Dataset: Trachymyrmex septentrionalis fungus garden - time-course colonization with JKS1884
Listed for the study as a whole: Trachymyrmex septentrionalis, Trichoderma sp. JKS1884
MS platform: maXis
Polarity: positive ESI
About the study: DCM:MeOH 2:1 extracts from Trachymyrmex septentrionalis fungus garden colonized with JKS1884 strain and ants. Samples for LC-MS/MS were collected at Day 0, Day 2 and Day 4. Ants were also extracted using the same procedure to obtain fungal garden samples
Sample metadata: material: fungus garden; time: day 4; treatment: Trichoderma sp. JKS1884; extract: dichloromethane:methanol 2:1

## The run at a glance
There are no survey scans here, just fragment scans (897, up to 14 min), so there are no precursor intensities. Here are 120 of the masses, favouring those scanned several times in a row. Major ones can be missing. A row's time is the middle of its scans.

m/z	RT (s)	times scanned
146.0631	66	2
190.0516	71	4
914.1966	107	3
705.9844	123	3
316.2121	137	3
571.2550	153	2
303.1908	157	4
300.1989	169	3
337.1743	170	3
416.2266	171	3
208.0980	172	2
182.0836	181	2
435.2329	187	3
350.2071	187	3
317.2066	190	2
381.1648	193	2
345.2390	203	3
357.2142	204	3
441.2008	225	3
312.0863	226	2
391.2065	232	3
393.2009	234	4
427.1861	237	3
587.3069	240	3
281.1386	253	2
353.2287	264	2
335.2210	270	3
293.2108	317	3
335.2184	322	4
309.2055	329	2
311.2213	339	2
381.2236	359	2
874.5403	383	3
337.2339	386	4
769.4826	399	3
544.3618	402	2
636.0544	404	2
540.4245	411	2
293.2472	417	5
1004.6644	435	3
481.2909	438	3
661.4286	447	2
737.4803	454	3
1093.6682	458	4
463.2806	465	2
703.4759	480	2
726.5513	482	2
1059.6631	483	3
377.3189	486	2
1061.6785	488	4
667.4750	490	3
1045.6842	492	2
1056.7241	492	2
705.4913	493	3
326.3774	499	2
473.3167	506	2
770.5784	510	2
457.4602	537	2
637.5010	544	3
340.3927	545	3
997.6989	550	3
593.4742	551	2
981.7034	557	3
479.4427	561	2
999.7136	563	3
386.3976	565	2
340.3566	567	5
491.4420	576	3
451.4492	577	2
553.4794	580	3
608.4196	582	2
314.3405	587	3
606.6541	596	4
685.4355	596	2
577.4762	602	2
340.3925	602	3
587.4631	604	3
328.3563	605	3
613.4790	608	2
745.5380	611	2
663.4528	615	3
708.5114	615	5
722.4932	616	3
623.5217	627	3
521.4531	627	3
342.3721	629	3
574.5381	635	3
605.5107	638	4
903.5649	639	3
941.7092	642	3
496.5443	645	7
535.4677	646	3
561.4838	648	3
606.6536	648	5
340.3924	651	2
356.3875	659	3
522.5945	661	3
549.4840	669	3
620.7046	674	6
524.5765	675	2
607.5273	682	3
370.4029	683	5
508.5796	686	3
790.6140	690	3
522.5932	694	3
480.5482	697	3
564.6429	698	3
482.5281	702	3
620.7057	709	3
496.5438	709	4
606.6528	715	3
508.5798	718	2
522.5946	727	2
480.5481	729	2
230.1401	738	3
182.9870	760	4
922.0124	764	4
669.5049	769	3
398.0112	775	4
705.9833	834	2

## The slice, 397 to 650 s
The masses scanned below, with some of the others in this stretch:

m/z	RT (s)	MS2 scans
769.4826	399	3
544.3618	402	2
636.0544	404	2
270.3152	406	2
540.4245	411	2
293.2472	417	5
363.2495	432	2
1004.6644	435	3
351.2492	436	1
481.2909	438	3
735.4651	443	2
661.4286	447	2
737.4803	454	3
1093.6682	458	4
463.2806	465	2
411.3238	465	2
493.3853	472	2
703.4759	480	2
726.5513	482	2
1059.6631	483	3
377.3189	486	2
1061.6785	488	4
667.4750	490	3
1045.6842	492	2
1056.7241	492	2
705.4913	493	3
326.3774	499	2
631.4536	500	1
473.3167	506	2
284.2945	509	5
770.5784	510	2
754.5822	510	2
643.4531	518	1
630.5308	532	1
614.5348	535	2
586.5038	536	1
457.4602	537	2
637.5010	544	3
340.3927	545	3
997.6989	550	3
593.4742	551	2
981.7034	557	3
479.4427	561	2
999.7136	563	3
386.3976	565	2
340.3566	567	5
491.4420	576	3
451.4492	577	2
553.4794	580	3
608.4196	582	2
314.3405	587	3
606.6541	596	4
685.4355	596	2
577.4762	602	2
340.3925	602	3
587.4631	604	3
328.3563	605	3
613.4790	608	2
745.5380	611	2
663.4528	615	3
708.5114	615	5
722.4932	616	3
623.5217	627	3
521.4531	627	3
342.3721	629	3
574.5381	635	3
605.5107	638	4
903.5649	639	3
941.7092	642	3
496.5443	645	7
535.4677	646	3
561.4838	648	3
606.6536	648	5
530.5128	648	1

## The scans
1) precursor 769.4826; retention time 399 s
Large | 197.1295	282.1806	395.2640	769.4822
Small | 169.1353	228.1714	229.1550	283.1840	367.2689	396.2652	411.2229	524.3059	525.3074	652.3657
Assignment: Tentative composition C36H65N8O10+. Confidence 0.60.
Assigned peaks: 769.4822 = precursor; 652.3657 = C30H50N7O9+; 524.3059 = C20H42N7O9+; 229.1550 = C11H21N2O3+; 228.1714 = C11H22N3O2+; 197.1295 = C10H17N2O2+; 169.1353 = C9H17N2O+

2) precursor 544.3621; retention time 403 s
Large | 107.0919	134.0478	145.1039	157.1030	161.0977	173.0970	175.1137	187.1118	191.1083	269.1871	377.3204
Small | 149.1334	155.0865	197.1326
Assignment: Tentative composition C32H50NO6+. Confidence 0.59.
Assigned peaks: 377.3204 = C28H41+; 197.1326 = C15H17+; 191.1083 = C12H15O2+; 187.1118 = C13H15O+; 175.1137 = C12H15O+; 173.0970 = C12H13O+; 161.0977 = C11H13O+; 157.1030 = C12H13+; 155.0865 = C12H11+; 149.1334 = C11H17+

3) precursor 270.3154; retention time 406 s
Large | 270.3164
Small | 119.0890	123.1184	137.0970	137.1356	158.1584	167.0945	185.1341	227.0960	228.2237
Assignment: Tentative composition C18H40N+.

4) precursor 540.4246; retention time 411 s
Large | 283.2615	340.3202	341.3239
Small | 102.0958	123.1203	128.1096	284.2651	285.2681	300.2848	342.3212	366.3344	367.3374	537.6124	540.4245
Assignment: Tentative composition C31H58NO6+. A better scan would help confirm this.

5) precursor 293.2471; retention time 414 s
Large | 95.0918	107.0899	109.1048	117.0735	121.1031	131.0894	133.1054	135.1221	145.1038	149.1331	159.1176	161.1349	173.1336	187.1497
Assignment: Fragments with one fitting formula: 149.1331 C11H17+.

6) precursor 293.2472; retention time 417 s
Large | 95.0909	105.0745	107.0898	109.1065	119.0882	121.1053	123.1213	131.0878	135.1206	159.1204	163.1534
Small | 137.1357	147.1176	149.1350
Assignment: Fragments with one fitting formula: 147.1176 C11H15+.

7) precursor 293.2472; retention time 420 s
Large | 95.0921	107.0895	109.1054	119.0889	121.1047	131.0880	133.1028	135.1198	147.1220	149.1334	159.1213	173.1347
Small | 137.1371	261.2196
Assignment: Fragments with one fitting formula: 149.1334 C11H17+, 133.1028 C10H13+.

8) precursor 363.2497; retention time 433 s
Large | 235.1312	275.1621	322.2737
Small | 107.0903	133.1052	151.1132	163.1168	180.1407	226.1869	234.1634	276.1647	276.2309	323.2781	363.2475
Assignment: Tentative composition C20H36NaO4+. Confidence 0.58.
Assigned peaks: 275.1621 = C15H24NaO3+ loss of C5H12O; 235.1312 = C12H20NaO3+; 151.1132 = C10H15O+

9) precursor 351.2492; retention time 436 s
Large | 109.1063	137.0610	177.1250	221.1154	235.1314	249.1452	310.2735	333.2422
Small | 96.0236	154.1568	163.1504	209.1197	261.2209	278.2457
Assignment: Neutral losses: H2O to 333.2422.

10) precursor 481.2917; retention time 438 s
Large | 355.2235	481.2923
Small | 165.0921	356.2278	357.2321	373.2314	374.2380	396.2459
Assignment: Tentative composition C28H42NaO5+. A better scan would help confirm this.

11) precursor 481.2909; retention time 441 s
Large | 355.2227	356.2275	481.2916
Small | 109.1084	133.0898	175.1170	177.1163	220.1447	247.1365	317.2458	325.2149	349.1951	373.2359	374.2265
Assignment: Tentative composition C28H42NaO5+. A better scan would help confirm this.

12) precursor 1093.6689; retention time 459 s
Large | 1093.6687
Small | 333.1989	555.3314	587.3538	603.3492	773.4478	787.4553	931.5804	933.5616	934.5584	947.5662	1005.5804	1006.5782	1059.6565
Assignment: A weak lead: PI 52:10, C61H99O13P, [M+Na]+. This ion alone may not settle the call. Confidence 0.54.
Assigned peaks: 1093.6687 = precursor; 933.5616 = C53H83NaO10P+; 931.5804 = C52H84O12P+

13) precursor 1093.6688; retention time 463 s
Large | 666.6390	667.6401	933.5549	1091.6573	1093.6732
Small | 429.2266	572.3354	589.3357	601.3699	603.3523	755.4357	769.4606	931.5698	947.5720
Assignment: Tentative composition C61H99NaO13P+. This ion alone may not settle the call. Confidence 0.71.
Assigned peaks: 1093.6732 = precursor; 666.6390 = C46H82O2+•

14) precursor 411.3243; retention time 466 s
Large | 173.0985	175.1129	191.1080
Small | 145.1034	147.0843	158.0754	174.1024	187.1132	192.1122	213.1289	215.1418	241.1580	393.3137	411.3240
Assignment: Composition C28H43O2+; not identified further. A better scan would help confirm this.

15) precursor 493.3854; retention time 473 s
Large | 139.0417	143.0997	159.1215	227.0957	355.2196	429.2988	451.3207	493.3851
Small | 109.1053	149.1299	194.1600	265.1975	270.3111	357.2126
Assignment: Composition C28H54NaO5+; not identified further. This ion alone may not settle the call. Some main peaks are unassigned, so the spectrum may be mixed.

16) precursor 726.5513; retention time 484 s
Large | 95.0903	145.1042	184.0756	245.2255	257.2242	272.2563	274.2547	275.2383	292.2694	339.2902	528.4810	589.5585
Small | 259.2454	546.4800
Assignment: Unassigned.

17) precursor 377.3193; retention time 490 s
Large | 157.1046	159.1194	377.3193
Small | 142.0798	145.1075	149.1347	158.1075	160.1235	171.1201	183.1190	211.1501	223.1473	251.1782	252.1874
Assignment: Composition C28H41+; not identified further. A better scan would help confirm this. Some main peaks are unassigned, so the spectrum may be mixed.

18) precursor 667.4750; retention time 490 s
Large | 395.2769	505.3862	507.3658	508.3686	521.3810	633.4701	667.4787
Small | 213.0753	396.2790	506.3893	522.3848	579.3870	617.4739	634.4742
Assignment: C36H68NaO9+; most likely C36H68O9 as [M+Na]+. No structure assigned. Confidence 0.75.
Assigned peaks: 667.4787 = precursor; 579.3870 = C31H56NaO8+ loss of C5H12O; 521.3810 = C29H54NaO6+; 507.3658 = C28H52NaO6+; 505.3862 = C29H54NaO5+; 395.2769 = C21H40NaO5+; 213.0753 = C8H14NaO5+

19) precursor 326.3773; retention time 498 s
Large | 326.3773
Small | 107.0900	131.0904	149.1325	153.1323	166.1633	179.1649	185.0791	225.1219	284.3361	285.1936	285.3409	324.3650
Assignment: Tentative composition C22H48N+. A better scan would help confirm this.

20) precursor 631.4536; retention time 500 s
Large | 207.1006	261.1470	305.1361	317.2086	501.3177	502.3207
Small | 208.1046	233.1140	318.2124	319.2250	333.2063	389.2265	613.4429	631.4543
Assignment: No annotation.

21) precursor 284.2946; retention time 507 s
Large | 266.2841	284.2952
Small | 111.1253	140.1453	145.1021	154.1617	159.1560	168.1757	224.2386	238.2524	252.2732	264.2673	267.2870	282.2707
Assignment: C18H38NO+; most likely C18H37NO as [M+H]+. No structure assigned. Confidence 0.83.
Assigned peaks: 284.2952 = precursor; 266.2841 = C18H36N+ loss of H2O; 224.2386 = C15H30N+ loss of C3H8O; 168.1757 = C11H22N+

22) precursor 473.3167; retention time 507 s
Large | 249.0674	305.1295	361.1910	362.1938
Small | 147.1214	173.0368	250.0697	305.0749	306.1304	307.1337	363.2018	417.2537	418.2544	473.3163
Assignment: Tentative formulas, best first: C31H41N2O2+ 0.11.

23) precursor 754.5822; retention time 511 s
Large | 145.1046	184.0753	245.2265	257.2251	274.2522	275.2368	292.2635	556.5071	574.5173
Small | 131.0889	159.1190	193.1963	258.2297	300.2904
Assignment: C43H80NO9+; most likely C43H79NO9 as [M+H]+. No structure assigned. Confidence 0.98.
Assigned peaks: 300.2904 = C18H38NO2+; 292.2635 = C19H34NO+; 275.2368 = C19H31O+; 245.2265 = C18H29+; 193.1963 = C14H25+

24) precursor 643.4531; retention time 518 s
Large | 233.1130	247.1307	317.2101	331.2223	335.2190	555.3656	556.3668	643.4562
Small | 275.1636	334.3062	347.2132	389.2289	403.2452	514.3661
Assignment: Unknown.

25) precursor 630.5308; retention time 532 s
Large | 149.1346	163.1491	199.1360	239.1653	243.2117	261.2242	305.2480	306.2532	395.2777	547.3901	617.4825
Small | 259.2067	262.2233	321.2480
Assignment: Fragments with one fitting formula: 163.1491 C12H19+.

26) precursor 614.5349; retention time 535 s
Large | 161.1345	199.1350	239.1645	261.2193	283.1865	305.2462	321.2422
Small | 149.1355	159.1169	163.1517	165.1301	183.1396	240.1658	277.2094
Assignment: Fragments with one fitting formula: 159.1169 C12H15+.

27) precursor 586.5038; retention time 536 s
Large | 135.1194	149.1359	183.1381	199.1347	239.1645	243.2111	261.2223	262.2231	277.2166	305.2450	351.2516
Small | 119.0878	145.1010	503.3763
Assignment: Tentative formulas, best first: C34H68NO6+ 0.65. If right, neutral C34H64O6, [M+NH4]+. If C34H68NO6+: fragment formulas: 277.2166 C18H29O2+, 261.2223 C18H29O+, 243.2111 C18H27+, 239.1645 C14H23O3+, 199.1347 C11H19O3+, 183.1381 C11H19O2+, 145.1010 C11H13+.

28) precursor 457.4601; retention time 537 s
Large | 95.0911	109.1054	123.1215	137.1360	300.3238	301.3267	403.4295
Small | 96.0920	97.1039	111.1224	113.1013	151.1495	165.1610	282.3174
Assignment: Tentative composition C29H61O3+. This ion alone may not settle the call. Some main peaks are unassigned, so the spectrum may be mixed.

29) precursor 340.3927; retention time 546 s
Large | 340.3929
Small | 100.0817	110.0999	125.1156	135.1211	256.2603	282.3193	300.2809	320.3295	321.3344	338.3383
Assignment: Tentative composition C23H50N+. A better scan would help confirm this.

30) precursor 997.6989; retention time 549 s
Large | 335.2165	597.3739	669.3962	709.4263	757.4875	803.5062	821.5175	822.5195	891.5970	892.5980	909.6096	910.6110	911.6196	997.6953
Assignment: Tentative composition C61H99NaO7P+. This ion alone may not settle the call.

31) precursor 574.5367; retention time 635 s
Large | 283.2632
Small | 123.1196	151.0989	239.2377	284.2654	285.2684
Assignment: Tentatively 2-[2-(2-dodecoxyethoxy)ethoxy]ethyl hexadecanoate, CCCCCCCCCCCCCCCC(=O)OCCOCCOCCOCCCCCCCCCCCC or a related isomer (C34H68O5, [M+NH4]+). Confidence 0.52. Likely class: Fatty Acyls.
Assigned peaks: 283.2632 = C18H35O2+

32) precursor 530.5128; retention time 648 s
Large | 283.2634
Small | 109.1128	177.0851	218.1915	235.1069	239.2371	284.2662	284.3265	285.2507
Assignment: Tentative composition C32H68NO4+.
Assigned peaks: 283.2634 = C18H35O2+

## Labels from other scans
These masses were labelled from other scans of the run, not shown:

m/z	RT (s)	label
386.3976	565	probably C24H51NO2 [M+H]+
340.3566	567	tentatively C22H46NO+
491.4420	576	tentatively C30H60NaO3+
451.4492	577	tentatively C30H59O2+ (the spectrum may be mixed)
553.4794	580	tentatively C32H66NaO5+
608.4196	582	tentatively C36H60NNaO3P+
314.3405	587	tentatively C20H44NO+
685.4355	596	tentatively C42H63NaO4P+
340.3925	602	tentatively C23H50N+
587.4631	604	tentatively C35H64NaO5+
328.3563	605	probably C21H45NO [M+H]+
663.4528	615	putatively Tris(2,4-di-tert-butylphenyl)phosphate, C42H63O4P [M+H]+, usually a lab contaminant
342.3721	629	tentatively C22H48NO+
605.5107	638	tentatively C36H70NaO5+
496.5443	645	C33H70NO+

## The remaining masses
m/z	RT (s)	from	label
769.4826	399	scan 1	tentatively C36H65N8O10+
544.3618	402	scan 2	tentatively C32H50NO6+
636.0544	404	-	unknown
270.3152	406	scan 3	tentatively C18H40N+
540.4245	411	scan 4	tentatively C31H58NO6+
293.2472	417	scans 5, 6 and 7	unknown
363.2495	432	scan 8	tentatively C20H36NaO4+
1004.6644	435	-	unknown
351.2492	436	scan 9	unknown
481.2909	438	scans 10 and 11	tentatively C28H42NaO5+
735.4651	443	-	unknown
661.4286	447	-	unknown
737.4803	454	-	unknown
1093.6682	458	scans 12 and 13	tentatively PI 52:10, C61H99O13P [M+Na]+
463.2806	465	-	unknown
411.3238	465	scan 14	probably C28H43O2+
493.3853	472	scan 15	probably C28H54NaO5+ (the spectrum may be mixed)
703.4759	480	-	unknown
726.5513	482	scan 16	unknown
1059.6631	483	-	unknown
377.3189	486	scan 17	probably C28H41+ (the spectrum may be mixed)
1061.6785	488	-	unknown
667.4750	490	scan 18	probably C36H68O9 [M+Na]+
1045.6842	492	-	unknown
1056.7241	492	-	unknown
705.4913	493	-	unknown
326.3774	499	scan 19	tentatively C22H48N+
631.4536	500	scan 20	unknown
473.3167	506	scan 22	unknown
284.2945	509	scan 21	probably C18H37NO [M+H]+
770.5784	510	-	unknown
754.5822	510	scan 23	probably C43H79NO9 [M+H]+
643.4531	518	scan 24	unknown
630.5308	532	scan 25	unknown
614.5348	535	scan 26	unknown
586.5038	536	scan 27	unknown
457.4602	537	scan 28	tentatively C29H61O3+ (the spectrum may be mixed)
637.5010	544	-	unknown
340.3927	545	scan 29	tentatively C23H50N+
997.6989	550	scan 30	tentatively C61H99NaO7P+
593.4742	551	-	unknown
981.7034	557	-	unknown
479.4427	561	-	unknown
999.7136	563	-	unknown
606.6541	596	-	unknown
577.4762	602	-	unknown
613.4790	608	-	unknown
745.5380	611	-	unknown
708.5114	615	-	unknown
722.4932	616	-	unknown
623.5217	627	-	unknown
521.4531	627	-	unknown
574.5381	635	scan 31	tentatively 2-[2-(2-dodecoxyethoxy)ethoxy]ethyl hexadecanoate or an isomer, C34H68O5 [M+NH4]+, usually a lab contaminant
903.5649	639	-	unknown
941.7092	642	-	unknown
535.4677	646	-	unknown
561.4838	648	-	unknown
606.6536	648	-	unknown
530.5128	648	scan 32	tentatively C32H68NO4+